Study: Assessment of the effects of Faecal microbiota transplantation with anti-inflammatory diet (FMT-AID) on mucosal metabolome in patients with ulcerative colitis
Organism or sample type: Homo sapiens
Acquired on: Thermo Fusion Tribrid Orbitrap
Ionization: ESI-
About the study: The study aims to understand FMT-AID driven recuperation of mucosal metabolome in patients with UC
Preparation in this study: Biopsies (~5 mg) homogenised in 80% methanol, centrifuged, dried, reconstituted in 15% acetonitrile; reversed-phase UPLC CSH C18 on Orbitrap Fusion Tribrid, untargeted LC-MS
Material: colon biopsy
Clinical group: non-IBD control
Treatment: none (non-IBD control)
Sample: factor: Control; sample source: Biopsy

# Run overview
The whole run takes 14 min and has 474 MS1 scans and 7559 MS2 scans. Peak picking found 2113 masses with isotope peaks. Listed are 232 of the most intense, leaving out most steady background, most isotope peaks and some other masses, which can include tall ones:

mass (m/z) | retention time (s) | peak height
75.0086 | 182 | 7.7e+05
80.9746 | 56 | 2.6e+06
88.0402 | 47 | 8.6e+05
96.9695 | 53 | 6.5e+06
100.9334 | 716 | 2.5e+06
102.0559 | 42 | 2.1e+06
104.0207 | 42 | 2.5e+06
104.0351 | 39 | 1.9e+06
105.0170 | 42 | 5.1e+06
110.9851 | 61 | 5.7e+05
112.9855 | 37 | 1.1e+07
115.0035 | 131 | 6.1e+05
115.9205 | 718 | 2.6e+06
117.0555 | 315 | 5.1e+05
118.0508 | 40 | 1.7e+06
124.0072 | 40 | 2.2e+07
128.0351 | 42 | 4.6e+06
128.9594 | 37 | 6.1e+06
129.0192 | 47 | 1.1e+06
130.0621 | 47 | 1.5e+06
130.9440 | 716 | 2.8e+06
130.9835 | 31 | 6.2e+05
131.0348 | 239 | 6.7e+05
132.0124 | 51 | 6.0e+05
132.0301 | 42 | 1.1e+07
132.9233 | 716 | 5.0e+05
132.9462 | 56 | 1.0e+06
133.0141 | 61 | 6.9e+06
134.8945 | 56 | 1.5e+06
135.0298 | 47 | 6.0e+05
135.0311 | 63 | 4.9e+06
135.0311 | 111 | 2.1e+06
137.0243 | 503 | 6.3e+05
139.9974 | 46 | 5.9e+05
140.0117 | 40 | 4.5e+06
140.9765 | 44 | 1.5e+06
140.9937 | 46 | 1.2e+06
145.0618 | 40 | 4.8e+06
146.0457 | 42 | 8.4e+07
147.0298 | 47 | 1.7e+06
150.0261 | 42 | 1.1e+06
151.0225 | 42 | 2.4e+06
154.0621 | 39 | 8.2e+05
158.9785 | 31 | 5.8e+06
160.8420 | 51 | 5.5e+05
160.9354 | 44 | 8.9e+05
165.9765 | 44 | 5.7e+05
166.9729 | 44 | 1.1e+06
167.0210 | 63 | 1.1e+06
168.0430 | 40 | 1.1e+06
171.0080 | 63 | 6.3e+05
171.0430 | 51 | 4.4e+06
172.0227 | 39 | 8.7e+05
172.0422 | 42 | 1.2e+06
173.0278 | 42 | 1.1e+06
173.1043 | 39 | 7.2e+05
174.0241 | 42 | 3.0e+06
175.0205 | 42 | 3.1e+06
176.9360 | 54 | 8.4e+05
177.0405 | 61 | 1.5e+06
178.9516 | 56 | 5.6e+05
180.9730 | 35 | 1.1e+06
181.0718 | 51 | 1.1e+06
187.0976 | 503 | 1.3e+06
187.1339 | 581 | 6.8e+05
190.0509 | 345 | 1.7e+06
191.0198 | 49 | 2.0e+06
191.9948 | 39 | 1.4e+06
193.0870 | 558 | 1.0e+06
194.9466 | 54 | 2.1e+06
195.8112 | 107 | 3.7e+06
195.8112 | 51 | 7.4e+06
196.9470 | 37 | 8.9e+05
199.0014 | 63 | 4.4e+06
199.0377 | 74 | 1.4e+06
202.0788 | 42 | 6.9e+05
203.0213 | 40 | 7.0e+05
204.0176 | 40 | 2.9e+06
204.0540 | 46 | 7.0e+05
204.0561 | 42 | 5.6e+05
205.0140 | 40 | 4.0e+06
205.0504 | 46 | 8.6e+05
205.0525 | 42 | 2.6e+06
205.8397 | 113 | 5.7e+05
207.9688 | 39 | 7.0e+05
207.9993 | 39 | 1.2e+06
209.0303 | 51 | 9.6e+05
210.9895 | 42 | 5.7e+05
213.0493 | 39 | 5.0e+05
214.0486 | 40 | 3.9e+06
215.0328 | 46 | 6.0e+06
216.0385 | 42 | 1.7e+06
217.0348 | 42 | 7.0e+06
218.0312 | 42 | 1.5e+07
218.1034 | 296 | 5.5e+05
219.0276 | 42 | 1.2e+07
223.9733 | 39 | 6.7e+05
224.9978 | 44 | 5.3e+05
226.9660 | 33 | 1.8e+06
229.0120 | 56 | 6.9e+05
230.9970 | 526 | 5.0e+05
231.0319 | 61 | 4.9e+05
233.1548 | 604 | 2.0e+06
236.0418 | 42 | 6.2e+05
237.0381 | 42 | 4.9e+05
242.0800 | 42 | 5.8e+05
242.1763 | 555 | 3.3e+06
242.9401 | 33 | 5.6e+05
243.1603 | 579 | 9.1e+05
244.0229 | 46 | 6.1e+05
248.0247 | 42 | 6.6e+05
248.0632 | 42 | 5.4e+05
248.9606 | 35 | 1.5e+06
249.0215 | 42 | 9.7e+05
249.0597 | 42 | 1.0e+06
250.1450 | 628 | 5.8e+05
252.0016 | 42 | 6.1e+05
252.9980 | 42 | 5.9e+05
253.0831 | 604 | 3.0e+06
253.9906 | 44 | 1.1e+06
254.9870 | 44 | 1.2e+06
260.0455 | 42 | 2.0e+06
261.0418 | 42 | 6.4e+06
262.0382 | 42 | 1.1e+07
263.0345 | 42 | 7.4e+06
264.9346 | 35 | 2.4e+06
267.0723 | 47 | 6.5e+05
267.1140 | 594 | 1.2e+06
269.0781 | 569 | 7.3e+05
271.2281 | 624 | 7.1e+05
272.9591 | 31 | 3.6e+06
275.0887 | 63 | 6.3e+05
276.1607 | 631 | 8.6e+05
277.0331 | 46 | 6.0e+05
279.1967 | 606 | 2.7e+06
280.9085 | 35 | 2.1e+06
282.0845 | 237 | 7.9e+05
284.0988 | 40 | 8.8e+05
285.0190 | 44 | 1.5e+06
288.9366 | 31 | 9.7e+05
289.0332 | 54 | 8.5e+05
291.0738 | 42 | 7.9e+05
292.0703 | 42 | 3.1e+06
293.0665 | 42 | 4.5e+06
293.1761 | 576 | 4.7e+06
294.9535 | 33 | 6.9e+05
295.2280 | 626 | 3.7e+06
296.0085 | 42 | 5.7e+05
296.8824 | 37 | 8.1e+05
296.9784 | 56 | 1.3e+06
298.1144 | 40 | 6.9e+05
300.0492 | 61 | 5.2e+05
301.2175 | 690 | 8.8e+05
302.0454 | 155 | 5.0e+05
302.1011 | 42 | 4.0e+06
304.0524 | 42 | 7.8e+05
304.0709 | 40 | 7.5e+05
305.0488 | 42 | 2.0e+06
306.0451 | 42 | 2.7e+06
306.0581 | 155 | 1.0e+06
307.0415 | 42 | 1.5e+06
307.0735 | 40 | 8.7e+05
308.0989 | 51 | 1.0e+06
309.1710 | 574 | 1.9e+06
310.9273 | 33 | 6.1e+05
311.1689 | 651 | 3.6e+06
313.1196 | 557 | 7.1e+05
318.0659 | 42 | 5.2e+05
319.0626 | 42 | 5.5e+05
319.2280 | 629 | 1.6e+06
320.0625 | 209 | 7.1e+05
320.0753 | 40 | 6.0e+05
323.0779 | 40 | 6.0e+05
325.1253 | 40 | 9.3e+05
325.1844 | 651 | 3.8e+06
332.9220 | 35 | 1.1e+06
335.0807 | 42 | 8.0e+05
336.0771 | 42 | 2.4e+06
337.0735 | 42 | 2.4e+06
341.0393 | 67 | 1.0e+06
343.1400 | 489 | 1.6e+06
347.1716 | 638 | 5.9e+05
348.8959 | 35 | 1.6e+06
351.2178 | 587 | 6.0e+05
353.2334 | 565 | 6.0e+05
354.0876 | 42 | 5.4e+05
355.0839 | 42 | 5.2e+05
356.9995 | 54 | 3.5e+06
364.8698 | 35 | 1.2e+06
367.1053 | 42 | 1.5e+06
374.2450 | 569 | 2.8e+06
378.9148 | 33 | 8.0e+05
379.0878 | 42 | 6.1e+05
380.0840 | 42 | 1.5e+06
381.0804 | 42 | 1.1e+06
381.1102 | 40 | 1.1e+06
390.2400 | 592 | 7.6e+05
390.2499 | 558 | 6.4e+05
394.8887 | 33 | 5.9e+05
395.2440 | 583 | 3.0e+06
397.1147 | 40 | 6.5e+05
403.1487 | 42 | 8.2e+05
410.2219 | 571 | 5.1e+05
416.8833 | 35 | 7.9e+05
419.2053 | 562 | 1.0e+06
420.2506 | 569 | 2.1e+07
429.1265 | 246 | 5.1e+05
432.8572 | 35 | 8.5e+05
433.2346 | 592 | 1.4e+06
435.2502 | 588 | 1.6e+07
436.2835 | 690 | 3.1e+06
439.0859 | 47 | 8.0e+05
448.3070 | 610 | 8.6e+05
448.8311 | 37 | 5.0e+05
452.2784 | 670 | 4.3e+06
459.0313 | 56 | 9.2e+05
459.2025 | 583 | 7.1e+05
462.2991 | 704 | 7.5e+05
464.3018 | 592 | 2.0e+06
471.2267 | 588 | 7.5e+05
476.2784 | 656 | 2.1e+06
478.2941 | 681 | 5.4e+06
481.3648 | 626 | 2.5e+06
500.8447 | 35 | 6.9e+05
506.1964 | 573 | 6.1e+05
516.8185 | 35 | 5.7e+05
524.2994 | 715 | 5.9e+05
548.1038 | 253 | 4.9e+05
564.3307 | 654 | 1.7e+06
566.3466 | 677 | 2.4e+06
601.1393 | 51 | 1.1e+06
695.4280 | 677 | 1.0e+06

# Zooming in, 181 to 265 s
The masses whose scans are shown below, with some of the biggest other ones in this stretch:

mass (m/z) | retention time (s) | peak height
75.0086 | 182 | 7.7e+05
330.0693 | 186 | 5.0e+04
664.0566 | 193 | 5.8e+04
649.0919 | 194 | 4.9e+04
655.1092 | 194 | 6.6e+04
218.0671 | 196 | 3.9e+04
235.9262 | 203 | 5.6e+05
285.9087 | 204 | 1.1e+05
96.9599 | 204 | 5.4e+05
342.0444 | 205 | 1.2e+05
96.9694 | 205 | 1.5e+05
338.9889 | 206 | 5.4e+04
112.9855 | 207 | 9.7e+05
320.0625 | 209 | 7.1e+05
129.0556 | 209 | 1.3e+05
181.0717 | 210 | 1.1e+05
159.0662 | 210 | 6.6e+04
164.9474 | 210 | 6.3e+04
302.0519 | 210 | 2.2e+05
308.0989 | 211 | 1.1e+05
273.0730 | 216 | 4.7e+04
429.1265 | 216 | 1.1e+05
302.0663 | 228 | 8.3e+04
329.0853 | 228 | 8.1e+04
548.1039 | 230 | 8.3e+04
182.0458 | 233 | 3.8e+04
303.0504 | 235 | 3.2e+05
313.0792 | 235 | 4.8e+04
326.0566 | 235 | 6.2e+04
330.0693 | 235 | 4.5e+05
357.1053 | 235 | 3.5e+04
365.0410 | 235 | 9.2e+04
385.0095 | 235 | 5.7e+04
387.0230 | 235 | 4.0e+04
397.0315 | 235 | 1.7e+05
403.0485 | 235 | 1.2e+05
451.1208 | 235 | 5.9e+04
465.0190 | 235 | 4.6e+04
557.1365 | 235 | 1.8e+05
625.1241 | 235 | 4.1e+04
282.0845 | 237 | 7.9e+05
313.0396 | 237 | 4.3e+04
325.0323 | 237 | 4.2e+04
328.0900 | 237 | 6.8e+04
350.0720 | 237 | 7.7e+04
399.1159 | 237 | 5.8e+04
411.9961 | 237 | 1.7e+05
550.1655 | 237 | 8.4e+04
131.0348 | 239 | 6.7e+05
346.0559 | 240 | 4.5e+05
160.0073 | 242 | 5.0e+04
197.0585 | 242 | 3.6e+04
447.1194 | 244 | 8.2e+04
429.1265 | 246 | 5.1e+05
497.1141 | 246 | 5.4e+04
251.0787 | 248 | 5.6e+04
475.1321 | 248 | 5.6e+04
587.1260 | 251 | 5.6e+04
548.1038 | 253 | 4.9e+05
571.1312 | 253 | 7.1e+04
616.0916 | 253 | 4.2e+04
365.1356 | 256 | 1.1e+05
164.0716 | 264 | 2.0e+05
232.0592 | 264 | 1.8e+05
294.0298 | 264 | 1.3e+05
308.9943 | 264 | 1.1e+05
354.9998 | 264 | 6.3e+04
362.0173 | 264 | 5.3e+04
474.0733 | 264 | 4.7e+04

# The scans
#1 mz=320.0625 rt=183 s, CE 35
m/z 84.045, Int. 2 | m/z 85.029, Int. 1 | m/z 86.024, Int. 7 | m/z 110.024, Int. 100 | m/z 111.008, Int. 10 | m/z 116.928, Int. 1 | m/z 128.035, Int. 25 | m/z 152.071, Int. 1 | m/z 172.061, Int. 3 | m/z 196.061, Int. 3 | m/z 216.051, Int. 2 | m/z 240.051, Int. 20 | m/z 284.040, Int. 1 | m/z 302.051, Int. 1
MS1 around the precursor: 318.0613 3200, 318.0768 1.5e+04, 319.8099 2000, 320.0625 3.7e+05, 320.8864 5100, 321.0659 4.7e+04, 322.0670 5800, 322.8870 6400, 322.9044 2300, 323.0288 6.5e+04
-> C11H14NO10-; most likely C11H15NO10 as [M-H]-. No structure assigned. Class: Carboxylic acids and derivatives.
Fragment ions: m/z 86.024 C3H4NO2-; m/z 110.024 C5H4NO2-; m/z 111.008 C5H3O3-; m/z 128.035 C5H6NO3-; m/z 240.051 C10H10NO6-
Chance of each structure for C11H15NO10 [M-H]-: 0.47 O=C(O)CCC(NC(=O)CC(O)(CC(=O)O)C(=O)O)C(=O)O; 0.30 O=C(O)CCC(NC(=O)C(O)(CC(=O)O)CC(=O)O)C(=O)O; 0.23 none of these

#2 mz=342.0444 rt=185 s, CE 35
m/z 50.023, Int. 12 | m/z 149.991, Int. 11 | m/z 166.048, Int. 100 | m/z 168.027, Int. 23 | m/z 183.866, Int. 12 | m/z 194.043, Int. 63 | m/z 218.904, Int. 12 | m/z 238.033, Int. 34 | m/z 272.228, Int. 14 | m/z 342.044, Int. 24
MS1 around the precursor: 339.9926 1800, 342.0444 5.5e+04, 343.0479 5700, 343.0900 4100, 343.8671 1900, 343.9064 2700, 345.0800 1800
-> Elutes with scan 1, and together they fit one molecule, C11H15NO10, as [M-H]- there and [M+Na-2H]- here. So this ion is probably C11H13NNaO10-.
Fragment ions: m/z 166.048 C6H9NNaO3-; m/z 168.027 C5H7NNaO4-; m/z 194.043 C7H9NNaO4-; m/z 238.033 C8H9NNaO6-; m/z 342.044 C11H13NNaO10- precursor

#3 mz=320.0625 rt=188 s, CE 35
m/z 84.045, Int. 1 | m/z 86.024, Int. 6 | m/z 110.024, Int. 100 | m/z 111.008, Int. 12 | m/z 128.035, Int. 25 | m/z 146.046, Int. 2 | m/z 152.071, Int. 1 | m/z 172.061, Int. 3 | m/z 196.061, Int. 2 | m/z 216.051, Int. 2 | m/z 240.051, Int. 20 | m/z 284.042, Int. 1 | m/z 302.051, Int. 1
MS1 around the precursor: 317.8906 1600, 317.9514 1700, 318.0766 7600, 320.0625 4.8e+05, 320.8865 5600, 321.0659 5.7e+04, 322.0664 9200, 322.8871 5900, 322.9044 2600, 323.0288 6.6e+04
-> C11H14NO10-; most likely C11H15NO10 as [M-H]-. No structure assigned. Class: Carboxylic acids and derivatives.
Fragment ions: m/z 86.024 C3H4NO2-; m/z 110.024 C5H4NO2-; m/z 111.008 C5H3O3-; m/z 128.035 C5H6NO3-; m/z 240.051 C10H10NO6-
Chance of each structure for C11H15NO10 [M-H]-: 0.47 O=C(O)CCC(NC(=O)CC(O)(CC(=O)O)C(=O)O)C(=O)O; 0.30 O=C(O)CCC(NC(=O)C(O)(CC(=O)O)CC(=O)O)C(=O)O; 0.23 none of these

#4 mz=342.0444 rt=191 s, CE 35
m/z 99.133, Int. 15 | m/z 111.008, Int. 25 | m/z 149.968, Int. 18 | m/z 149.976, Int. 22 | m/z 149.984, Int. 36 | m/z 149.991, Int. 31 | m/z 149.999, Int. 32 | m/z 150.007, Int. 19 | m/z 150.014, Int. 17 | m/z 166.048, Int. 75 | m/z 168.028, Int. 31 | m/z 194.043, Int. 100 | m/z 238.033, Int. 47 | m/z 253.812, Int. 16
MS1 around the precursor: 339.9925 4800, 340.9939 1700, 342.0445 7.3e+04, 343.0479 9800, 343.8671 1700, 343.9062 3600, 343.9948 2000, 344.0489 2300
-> Appears at about the same time as scan 1, and together they fit one molecule, C11H15NO10, as [M-H]- there and [M+Na-2H]- here. That would make the ion C11H13NNaO10-.
Fragment ions: m/z 111.008 C5H3O3-; m/z 149.968 C2NO7-; m/z 166.048 C6H9NNaO3-; m/z 168.028 C5H7NNaO4-; m/z 194.043 C7H9NNaO4-; m/z 238.033 C8H9NNaO6-

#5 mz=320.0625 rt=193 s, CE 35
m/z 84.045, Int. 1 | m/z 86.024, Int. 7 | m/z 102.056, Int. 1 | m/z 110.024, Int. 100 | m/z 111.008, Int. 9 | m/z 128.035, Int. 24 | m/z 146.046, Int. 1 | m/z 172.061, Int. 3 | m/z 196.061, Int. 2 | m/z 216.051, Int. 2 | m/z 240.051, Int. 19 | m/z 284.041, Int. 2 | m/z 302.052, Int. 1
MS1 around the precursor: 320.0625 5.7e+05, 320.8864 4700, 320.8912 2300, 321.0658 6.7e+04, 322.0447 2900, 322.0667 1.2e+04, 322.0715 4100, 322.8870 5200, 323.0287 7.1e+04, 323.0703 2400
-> C11H14NO10-; most likely C11H15NO10 as [M-H]-. No structure assigned. Class: Carboxylic acids and derivatives.
Fragment ions: m/z 86.024 C3H4NO2-; m/z 110.024 C5H4NO2-; m/z 111.008 C5H3O3-; m/z 128.035 C5H6NO3-; m/z 240.051 C10H10NO6-
Chance of each structure for C11H15NO10 [M-H]-: 0.47 O=C(O)CCC(NC(=O)CC(O)(CC(=O)O)C(=O)O)C(=O)O; 0.30 O=C(O)CCC(NC(=O)C(O)(CC(=O)O)CC(=O)O)C(=O)O; 0.23 none of these

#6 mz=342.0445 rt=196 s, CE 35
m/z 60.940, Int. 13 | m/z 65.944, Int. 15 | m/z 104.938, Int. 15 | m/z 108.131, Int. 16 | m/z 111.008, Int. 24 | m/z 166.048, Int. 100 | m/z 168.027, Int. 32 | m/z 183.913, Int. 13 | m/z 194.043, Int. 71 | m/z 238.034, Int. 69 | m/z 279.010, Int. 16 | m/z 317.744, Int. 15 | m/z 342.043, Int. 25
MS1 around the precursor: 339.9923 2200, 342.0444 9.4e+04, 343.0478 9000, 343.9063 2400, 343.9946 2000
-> This mass peaks at the same time as that of scan 1, and the two masses fit one molecule, C11H15NO10, as [M-H]- there and [M+Na-2H]- here. That would make the ion C11H13NNaO10-.
Fragment ions: m/z 111.008 C5H3O3-; m/z 166.048 C6H9NNaO3-; m/z 168.027 C5H7NNaO4-; m/z 194.043 C7H9NNaO4-; m/z 238.034 C8H9NNaO6-; m/z 342.043 C11H13NNaO10- precursor

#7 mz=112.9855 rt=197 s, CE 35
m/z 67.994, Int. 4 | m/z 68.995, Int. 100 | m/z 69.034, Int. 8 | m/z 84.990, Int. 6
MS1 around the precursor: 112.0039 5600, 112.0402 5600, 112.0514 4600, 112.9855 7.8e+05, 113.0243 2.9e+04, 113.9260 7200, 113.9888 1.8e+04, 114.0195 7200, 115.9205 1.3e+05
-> The ion is C2F3O2-.
Fragment ions: m/z 68.995 CF3-; m/z 84.990 CF3O-

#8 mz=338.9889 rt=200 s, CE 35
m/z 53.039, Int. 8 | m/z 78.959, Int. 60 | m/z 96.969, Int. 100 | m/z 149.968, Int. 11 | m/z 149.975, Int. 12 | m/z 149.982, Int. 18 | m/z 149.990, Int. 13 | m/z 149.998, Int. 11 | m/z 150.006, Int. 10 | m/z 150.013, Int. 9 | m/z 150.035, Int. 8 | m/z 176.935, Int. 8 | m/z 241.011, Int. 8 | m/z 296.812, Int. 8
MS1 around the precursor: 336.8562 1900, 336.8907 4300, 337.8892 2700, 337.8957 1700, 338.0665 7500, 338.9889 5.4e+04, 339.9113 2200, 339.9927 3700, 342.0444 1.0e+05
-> Ion formula probably C6H13O12P2-. This spectrum alone may not be enough to confirm it.
Fragment ions: m/z 78.959 O3P-; m/z 96.969 H2O4P-; m/z 241.011 C6H10O8P-
Chance of each structure: 0.27 1,6-di-O-phosphono-fructose, O=C(COP(=O)(O)O)C(O)C(O)C(O)COP(=O)(O)O as [M-H]-; 0.14 Dihydroxyacetone phosphate, O=C(CO)COP(=O)(O)O as [2M-H]-; 0.10 Fosfructose, O=P(O)(O)OCC1OC(O)(COP(=O)(O)O)C(O)C1O as [M-H]-; 0.49 none of these

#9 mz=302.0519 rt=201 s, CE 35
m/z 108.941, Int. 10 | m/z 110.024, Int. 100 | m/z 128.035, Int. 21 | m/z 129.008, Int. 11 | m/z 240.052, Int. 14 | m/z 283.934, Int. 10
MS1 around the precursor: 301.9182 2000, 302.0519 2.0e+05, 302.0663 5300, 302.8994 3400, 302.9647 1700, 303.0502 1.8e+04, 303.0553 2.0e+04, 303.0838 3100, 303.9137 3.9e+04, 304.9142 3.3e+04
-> C11H12NO9-; most likely C11H13NO9 as [M-H]-. No structure assigned. Class: Carboxylic acids and derivatives.
Fragment ions: m/z 110.024 C5H4NO2-; m/z 128.035 C5H6NO3-
Chance of each structure for C11H13NO9 [M-H]-: 0.12 O=C(O)CCC(C(=O)O)N1C(=O)CC(O)(CC(=O)O)C1=O; 0.11 O=C(O)C=C(CC(=O)NC(CCC(=O)O)C(=O)O)C(=O)O (in silico); 0.77 none of these

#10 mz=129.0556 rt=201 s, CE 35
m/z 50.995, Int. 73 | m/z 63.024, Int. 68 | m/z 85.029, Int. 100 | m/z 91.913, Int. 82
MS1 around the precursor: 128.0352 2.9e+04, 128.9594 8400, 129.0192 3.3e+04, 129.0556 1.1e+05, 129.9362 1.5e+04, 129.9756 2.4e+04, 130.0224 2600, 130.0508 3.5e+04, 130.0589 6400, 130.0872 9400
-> The ion is C6H9O3-.
Fragment ions: m/z 63.024 C5H3-; m/z 85.029 C4H5O2-
Chance of each structure for C6H10O3 [M-H]-: 0.11 2-Oxohexanoic acid, CCCCC(=O)C(=O)O; 0.89 none of these

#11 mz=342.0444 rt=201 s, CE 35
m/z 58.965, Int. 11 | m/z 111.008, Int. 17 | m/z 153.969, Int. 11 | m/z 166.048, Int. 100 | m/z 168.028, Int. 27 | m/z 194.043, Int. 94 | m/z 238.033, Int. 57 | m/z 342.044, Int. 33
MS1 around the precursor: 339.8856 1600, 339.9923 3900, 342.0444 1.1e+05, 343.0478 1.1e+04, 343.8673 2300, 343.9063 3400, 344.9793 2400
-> This mass peaks at the same time as that of scan 1, and the two masses fit one molecule, C11H15NO10, as [M-H]- there and [M+Na-2H]- here. The ion is then C11H13NNaO10-.
Fragment ions: m/z 111.008 C5H3O3-; m/z 166.048 C6H9NNaO3-; m/z 168.028 C5H7NNaO4-; m/z 194.043 C7H9NNaO4-; m/z 238.033 C8H9NNaO6-; m/z 342.044 C11H13NNaO10- precursor

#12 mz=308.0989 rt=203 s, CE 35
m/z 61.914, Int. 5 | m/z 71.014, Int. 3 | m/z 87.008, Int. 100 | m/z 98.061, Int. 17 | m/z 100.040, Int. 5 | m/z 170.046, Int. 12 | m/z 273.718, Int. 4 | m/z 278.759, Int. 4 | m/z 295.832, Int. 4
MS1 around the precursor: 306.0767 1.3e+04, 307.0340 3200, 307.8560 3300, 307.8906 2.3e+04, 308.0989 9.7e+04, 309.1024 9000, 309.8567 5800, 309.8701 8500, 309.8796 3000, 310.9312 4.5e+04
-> [M-H]- of C11H19NO9; best candidate, uncertain: N-acetylneuraminate, CC(=O)NC1C(O)CC(O)(C(=O)O)OC1C(O)C(O)CO. Class: Organooxygen compounds.
Fragment ions: m/z 87.008 C3H3O3-; m/z 98.061 C5H8NO-; m/z 100.040 C4H6NO2-; m/z 170.046 C7H8NO4-
Chance of each structure for C11H19NO9 [M-H]-: 0.52 N-acetylneuraminate, CC(=O)NC1C(O)CC(O)(C(=O)O)OC1C(O)C(O)CO; 0.08 Aceneuramic acid, CC(=O)NC(C(O)CC(=O)C(=O)O)C(O)C(O)C(O)CO; 0.40 none of these

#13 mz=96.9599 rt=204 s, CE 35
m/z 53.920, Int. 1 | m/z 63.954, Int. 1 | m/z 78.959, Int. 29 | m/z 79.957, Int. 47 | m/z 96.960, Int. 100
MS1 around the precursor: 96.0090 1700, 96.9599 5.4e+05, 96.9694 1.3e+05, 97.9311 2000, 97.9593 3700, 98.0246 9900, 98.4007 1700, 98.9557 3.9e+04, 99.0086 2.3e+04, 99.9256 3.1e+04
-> Reads as inorganic or metal-containing ion.

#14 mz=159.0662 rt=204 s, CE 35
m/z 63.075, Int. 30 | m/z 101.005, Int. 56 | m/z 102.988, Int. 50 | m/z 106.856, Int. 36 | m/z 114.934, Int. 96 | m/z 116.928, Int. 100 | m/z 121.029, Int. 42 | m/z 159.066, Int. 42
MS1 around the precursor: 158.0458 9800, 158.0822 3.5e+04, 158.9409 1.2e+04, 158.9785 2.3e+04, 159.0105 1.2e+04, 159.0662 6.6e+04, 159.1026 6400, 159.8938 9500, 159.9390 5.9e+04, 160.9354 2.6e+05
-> Ion formula probably C7H11O4-. A better scan would help confirm this. Much of the strong signal is not assigned to this ion. The spectrum may be mixed.

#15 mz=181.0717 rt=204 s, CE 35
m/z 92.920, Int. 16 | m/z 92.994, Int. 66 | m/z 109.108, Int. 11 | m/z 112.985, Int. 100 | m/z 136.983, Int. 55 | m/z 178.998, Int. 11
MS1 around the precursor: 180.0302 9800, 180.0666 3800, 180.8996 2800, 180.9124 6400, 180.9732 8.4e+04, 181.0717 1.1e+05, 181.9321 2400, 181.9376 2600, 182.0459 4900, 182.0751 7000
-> Ion formula probably C6H13O6-. Much of the strong signal is not assigned to this ion.

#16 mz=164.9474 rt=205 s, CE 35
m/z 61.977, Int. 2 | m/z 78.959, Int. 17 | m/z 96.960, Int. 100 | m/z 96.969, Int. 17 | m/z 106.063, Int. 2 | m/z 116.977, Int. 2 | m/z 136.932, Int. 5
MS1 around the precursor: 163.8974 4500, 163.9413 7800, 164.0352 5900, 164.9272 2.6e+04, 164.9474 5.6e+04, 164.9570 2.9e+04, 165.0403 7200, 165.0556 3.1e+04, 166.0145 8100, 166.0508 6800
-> Reads as inorganic or metal-containing ion. The spectrum may be mixed.

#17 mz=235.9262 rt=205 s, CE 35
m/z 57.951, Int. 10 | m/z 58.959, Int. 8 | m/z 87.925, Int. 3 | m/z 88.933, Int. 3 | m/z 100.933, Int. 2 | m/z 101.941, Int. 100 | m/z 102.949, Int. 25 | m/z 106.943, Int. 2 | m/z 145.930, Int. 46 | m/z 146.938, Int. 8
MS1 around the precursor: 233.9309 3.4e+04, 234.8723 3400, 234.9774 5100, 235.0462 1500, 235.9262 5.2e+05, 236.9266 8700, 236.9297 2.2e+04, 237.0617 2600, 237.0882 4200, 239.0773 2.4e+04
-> Reads as inorganic or metal-containing ion.

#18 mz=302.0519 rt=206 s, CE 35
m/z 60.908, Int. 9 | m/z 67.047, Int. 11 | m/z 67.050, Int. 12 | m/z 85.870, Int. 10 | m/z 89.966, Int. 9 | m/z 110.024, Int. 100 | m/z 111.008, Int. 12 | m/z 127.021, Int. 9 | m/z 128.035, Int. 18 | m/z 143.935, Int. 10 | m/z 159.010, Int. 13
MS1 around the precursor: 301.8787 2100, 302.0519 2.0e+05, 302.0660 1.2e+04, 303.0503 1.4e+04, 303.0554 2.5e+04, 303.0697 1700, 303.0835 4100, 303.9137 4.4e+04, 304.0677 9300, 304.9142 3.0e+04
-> C11H12NO9-; most likely C11H15NO10 as [M-H-H2O]-. No structure assigned. Class: Carboxylic acids and derivatives. Another ion of the same compound would help confirm this.
Fragment ions: m/z 110.024 C5H4NO2-; m/z 111.008 C5H3O3-; m/z 128.035 C5H6NO3-

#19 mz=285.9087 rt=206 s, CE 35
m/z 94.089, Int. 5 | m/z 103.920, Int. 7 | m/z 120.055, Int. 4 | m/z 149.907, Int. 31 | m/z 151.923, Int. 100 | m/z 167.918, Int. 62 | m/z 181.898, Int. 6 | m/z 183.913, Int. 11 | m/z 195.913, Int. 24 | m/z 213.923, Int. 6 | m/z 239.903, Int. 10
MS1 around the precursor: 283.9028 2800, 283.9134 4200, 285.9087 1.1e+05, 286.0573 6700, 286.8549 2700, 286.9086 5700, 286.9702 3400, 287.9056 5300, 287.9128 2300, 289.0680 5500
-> Reads as inorganic or metal-containing ion.

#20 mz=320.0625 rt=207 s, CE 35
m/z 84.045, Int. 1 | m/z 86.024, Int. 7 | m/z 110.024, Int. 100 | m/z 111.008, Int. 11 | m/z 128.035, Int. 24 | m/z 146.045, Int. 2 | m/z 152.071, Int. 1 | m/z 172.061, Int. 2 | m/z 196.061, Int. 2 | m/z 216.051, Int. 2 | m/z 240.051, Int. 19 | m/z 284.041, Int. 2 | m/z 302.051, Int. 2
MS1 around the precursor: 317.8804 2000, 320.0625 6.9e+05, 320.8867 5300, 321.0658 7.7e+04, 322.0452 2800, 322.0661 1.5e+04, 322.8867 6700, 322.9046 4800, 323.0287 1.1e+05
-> C11H14NO10-; most likely C11H15NO10 as [M-H]-. No structure assigned. Class: Carboxylic acids and derivatives.
Fragment ions: m/z 86.024 C3H4NO2-; m/z 110.024 C5H4NO2-; m/z 111.008 C5H3O3-; m/z 128.035 C5H6NO3-; m/z 240.051 C10H10NO6-
Chance of each structure for C11H15NO10 [M-H]-: 0.47 O=C(O)CCC(NC(=O)CC(O)(CC(=O)O)C(=O)O)C(=O)O; 0.30 O=C(O)CCC(NC(=O)C(O)(CC(=O)O)CC(=O)O)C(=O)O; 0.23 none of these

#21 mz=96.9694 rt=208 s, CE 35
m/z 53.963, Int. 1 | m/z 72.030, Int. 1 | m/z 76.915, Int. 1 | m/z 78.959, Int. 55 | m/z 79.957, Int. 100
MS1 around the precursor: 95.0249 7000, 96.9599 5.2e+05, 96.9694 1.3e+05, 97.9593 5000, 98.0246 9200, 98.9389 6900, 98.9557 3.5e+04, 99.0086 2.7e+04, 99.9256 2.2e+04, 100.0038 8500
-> Reads as inorganic or metal-containing ion. The spectrum may be mixed.

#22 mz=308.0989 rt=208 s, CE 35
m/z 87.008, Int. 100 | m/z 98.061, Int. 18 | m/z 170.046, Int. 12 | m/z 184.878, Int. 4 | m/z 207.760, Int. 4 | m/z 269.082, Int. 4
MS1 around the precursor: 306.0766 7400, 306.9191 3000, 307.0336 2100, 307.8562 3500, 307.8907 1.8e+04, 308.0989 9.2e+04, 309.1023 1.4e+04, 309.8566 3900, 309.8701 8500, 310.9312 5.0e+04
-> [M-H]- of C11H19NO9; best candidate, uncertain: N-acetylneuraminate, CC(=O)NC1C(O)CC(O)(C(=O)O)OC1C(O)C(O)CO. Class: Organooxygen compounds.
Fragment ions: m/z 87.008 C3H3O3-; m/z 98.061 C5H8NO-; m/z 170.046 C7H8NO4-
Chance of each structure for C11H19NO9 [M-H]-: 0.53 N-acetylneuraminate, CC(=O)NC1C(O)CC(O)(C(=O)O)OC1C(O)C(O)CO; 0.08 Aceneuramic acid, CC(=O)NC(C(O)CC(=O)C(=O)O)C(O)C(O)C(O)CO; 0.39 none of these

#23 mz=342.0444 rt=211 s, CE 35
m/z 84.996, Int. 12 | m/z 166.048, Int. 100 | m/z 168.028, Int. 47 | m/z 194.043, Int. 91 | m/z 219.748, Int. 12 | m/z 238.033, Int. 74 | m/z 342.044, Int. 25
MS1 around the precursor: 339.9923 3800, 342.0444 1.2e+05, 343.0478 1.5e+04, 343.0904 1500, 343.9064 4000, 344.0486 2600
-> This mass peaks at the same time as that of scan 1, and together they fit one molecule, C11H15NO10, as [M-H]- there and [M+Na-2H]- here. The ion is then C11H13NNaO10-.
Fragment ions: m/z 166.048 C6H9NNaO3-; m/z 168.028 C5H7NNaO4-; m/z 194.043 C7H9NNaO4-; m/z 238.033 C8H9NNaO6-; m/z 342.044 C11H13NNaO10- precursor

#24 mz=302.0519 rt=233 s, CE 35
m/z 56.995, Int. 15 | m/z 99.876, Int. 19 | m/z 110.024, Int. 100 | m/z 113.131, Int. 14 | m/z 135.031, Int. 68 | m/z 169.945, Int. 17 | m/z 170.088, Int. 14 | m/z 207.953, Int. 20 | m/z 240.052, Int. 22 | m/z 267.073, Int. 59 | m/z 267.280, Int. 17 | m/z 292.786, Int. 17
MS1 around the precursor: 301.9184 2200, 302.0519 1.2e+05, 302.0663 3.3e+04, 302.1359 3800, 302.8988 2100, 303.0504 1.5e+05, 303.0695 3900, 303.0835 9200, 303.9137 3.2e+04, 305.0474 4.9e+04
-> Ion formula probably C11H12NO9-. A better scan would help confirm this. Much of the strong signal is not assigned to this ion.

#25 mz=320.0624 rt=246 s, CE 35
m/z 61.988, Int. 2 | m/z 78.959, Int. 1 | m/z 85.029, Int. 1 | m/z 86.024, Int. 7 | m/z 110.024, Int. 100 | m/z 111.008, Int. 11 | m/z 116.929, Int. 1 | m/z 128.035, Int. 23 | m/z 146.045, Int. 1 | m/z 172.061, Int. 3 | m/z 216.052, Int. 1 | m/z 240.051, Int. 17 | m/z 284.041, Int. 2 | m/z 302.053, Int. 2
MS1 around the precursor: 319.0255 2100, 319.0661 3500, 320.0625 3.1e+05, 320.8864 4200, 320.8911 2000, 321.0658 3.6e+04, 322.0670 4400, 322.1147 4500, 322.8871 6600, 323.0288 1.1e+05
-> C11H14NO10-; most likely C11H15NO10 as [M-H]-. No structure assigned. Class: Carboxylic acids and derivatives.
Fragment ions: m/z 86.024 C3H4NO2-; m/z 110.024 C5H4NO2-; m/z 111.008 C5H3O3-; m/z 128.035 C5H6NO3-; m/z 240.051 C10H10NO6-
Chance of each structure for C11H15NO10 [M-H]-: 0.47 O=C(O)CCC(NC(=O)CC(O)(CC(=O)O)C(=O)O)C(=O)O; 0.30 O=C(O)CCC(NC(=O)C(O)(CC(=O)O)CC(=O)O)C(=O)O; 0.23 none of these

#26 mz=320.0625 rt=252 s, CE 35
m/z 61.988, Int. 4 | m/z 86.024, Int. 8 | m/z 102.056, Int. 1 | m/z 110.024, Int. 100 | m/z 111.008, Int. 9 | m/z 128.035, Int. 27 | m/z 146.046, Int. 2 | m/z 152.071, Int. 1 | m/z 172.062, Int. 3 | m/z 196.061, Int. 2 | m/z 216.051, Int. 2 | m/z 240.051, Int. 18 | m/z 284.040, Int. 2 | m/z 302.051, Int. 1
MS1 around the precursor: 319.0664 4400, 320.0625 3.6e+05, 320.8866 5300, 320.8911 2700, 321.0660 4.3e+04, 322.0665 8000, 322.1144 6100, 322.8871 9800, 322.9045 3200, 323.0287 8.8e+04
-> C11H14NO10-; most likely C11H15NO10 as [M-H]-. No structure assigned. Class: Carboxylic acids and derivatives.
Fragment ions: m/z 86.024 C3H4NO2-; m/z 110.024 C5H4NO2-; m/z 111.008 C5H3O3-; m/z 128.035 C5H6NO3-; m/z 240.051 C10H10NO6-
Chance of each structure for C11H15NO10 [M-H]-: 0.47 O=C(O)CCC(NC(=O)CC(O)(CC(=O)O)C(=O)O)C(=O)O; 0.30 O=C(O)CCC(NC(=O)C(O)(CC(=O)O)CC(=O)O)C(=O)O; 0.23 none of these

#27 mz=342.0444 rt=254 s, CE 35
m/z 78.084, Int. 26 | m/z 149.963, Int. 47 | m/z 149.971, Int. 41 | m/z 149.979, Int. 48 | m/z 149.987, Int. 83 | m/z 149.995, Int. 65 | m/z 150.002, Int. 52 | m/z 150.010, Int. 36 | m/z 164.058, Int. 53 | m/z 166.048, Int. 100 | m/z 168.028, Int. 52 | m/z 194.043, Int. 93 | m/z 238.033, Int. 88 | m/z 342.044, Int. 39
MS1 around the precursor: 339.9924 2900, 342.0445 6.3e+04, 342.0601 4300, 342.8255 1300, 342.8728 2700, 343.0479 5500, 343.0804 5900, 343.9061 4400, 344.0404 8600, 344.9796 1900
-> This mass peaks at the same time as that of scan 1, and together they fit one molecule, C11H15NO10, as [M-H]- there and [M+Na-2H]- here. So this ion is probably C11H13NNaO10-.
Fragment ions: m/z 150.002 CH5NNaO6-; m/z 166.048 C6H9NNaO3-; m/z 168.028 C5H7NNaO4-; m/z 194.043 C7H9NNaO4-; m/z 238.033 C8H9NNaO6-; m/z 342.044 C11H13NNaO10- precursor

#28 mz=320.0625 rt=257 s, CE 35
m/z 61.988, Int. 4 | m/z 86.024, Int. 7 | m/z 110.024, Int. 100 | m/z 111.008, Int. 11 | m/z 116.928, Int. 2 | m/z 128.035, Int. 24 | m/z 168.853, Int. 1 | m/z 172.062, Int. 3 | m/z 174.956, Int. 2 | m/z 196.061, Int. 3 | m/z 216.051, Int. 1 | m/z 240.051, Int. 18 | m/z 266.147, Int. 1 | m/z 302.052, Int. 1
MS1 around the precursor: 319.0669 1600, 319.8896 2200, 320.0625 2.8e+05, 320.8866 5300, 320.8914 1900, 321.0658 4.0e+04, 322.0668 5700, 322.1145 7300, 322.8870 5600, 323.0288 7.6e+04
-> C11H14NO10-; most likely C11H15NO10 as [M-H]-. No structure assigned. Class: Carboxylic acids and derivatives.
Fragment ions: m/z 86.024 C3H4NO2-; m/z 110.024 C5H4NO2-; m/z 111.008 C5H3O3-; m/z 128.035 C5H6NO3-; m/z 240.051 C10H10NO6-
Chance of each structure for C11H15NO10 [M-H]-: 0.47 O=C(O)CCC(NC(=O)CC(O)(CC(=O)O)C(=O)O)C(=O)O; 0.30 O=C(O)CCC(NC(=O)C(O)(CC(=O)O)CC(=O)O)C(=O)O; 0.23 none of these

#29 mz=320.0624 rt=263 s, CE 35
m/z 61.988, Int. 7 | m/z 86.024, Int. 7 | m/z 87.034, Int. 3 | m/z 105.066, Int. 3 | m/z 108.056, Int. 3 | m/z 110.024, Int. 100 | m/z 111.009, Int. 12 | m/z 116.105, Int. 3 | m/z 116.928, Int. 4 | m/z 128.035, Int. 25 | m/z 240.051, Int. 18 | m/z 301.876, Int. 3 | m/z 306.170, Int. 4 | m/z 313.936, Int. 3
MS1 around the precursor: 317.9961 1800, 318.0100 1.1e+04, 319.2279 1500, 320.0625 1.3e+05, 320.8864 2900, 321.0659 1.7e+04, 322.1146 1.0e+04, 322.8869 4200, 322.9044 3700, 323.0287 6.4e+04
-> C11H14NO10-; most likely C11H15NO10 as [M-H]-. No structure assigned. Class: Carboxylic acids and derivatives.
Fragment ions: m/z 86.024 C3H4NO2-; m/z 110.024 C5H4NO2-; m/z 111.009 C5H3O3-; m/z 128.035 C5H6NO3-; m/z 240.051 C10H10NO6-
Chance of each structure for C11H15NO10 [M-H]-: 0.47 O=C(O)CCC(NC(=O)CC(O)(CC(=O)O)C(=O)O)C(=O)O; 0.30 O=C(O)CCC(NC(=O)C(O)(CC(=O)O)CC(=O)O)C(=O)O; 0.23 none of these

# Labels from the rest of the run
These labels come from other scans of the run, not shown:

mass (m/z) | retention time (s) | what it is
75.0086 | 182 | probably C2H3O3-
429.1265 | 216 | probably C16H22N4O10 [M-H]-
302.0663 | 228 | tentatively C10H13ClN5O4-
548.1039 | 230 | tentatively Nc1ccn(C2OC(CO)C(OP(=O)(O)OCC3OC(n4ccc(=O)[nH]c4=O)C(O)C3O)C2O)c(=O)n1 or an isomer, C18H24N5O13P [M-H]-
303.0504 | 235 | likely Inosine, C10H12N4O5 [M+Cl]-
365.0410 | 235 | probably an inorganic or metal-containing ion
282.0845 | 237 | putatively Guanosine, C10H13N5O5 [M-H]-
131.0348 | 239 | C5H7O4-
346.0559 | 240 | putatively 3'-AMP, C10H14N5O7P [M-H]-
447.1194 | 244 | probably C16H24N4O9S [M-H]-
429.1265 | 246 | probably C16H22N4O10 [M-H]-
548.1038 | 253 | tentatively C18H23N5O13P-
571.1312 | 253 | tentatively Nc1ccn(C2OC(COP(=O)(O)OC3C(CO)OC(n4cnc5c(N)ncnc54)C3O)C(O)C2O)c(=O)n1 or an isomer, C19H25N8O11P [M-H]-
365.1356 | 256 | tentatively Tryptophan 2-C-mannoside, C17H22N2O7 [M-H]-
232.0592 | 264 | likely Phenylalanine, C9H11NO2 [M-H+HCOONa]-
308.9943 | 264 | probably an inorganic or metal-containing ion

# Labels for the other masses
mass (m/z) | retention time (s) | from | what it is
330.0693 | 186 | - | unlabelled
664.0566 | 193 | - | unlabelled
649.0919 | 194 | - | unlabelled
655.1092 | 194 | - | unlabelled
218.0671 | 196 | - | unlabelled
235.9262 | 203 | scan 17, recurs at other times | probably an inorganic or metal-containing ion (perhaps background, or a peak's tail)
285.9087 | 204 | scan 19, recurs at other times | probably an inorganic or metal-containing ion (perhaps background, or a peak's tail)
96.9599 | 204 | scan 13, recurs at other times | probably an inorganic or metal-containing ion (perhaps background, or a peak's tail)
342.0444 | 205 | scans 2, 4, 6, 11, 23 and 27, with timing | probably [M+Na-2H]- of the molecule that gives 320.0625 (C11H15NO10)
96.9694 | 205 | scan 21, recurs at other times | probably an inorganic or metal-containing ion (perhaps background, or a peak's tail)
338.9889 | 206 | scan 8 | tentatively C6H13O12P2-
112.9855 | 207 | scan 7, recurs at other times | C2F3O2- (perhaps background, or a peak's tail)
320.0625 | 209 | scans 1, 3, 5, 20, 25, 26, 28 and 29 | probably C11H15NO10 [M-H]-
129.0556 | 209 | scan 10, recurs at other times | C6H9O3- (perhaps background, or a peak's tail)
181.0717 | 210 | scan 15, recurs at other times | tentatively C6H13O6- (the spectrum may be mixed) (perhaps background, or a peak's tail)
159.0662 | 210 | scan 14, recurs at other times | tentatively C7H11O4- (the spectrum may be mixed) (perhaps background, or a peak's tail)
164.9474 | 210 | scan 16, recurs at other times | probably an inorganic or metal-containing ion (perhaps background, or a peak's tail)
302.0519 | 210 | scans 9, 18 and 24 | probably C11H13NO9 [M-H]-
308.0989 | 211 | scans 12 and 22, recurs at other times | tentatively N-acetylneuraminate, C11H19NO9 [M-H]- (perhaps background, or a peak's tail)
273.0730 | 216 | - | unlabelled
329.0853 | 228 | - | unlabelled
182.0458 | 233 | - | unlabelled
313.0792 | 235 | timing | probably [M+HCOO]- of the molecule that gives 303.0504 (likely Inosine)
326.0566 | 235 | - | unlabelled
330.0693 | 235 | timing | probably [M+NO3]- of the molecule that gives 303.0504 (likely Inosine)
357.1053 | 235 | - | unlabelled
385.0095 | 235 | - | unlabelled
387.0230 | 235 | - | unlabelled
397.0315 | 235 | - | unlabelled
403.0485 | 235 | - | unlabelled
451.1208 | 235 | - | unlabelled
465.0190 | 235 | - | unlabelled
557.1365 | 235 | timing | probably [2M+Na-2H]- of the molecule that gives 303.0504 (likely Inosine)
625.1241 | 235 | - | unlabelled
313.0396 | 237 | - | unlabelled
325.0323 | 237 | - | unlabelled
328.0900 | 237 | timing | probably [M+HCOO]- of the molecule that gives 282.0845 (putatively Guanosine)
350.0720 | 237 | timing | probably [M-H+HCOONa]- of the molecule that gives 282.0845 (putatively Guanosine)
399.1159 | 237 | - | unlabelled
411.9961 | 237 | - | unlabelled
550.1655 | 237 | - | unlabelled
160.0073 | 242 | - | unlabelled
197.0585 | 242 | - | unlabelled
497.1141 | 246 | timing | probably [M-H+HCOONa]- of the molecule that gives 429.1265 (C16H22N4O10)
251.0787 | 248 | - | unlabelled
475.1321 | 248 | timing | probably [M+HCOO]- of the molecule that gives 429.1265 (C16H22N4O10)
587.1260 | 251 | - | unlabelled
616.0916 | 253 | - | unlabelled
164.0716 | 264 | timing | probably [M-H]- of the molecule that gives 232.0592 (likely Phenylalanine)
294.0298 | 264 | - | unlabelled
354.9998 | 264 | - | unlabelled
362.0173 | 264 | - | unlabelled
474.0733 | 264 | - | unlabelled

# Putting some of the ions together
- At 209 s, 2 masses probably come from one molecule, C11H15NO10: 320.0625 [M-H]- and 342.0444 [M+Na-2H]-.
- At 235 s, 4 masses probably come from one molecule, likely Inosine (C10H12N4O5): 303.0504 [M+Cl]-, 313.0792 [M+HCOO]-, 330.0693 [M+NO3]- and 557.1365 [2M+Na-2H]-.
- At 237 s, 3 masses probably come from one molecule, putatively Guanosine (C10H13N5O5): 282.0845 [M-H]-, 328.0900 [M+HCOO]- and 350.0720 [M-H+HCOONa]-.
- At 246 s, 3 masses probably come from one molecule, C16H22N4O10: 429.1265 [M-H]-, 475.1321 [M+HCOO]- and 497.1141 [M-H+HCOONa]-.
- At 264 s, 2 masses probably come from one molecule, likely Phenylalanine (C9H11NO2): 232.0592 [M-H+HCOONa]- and 164.0716 [M-H]-.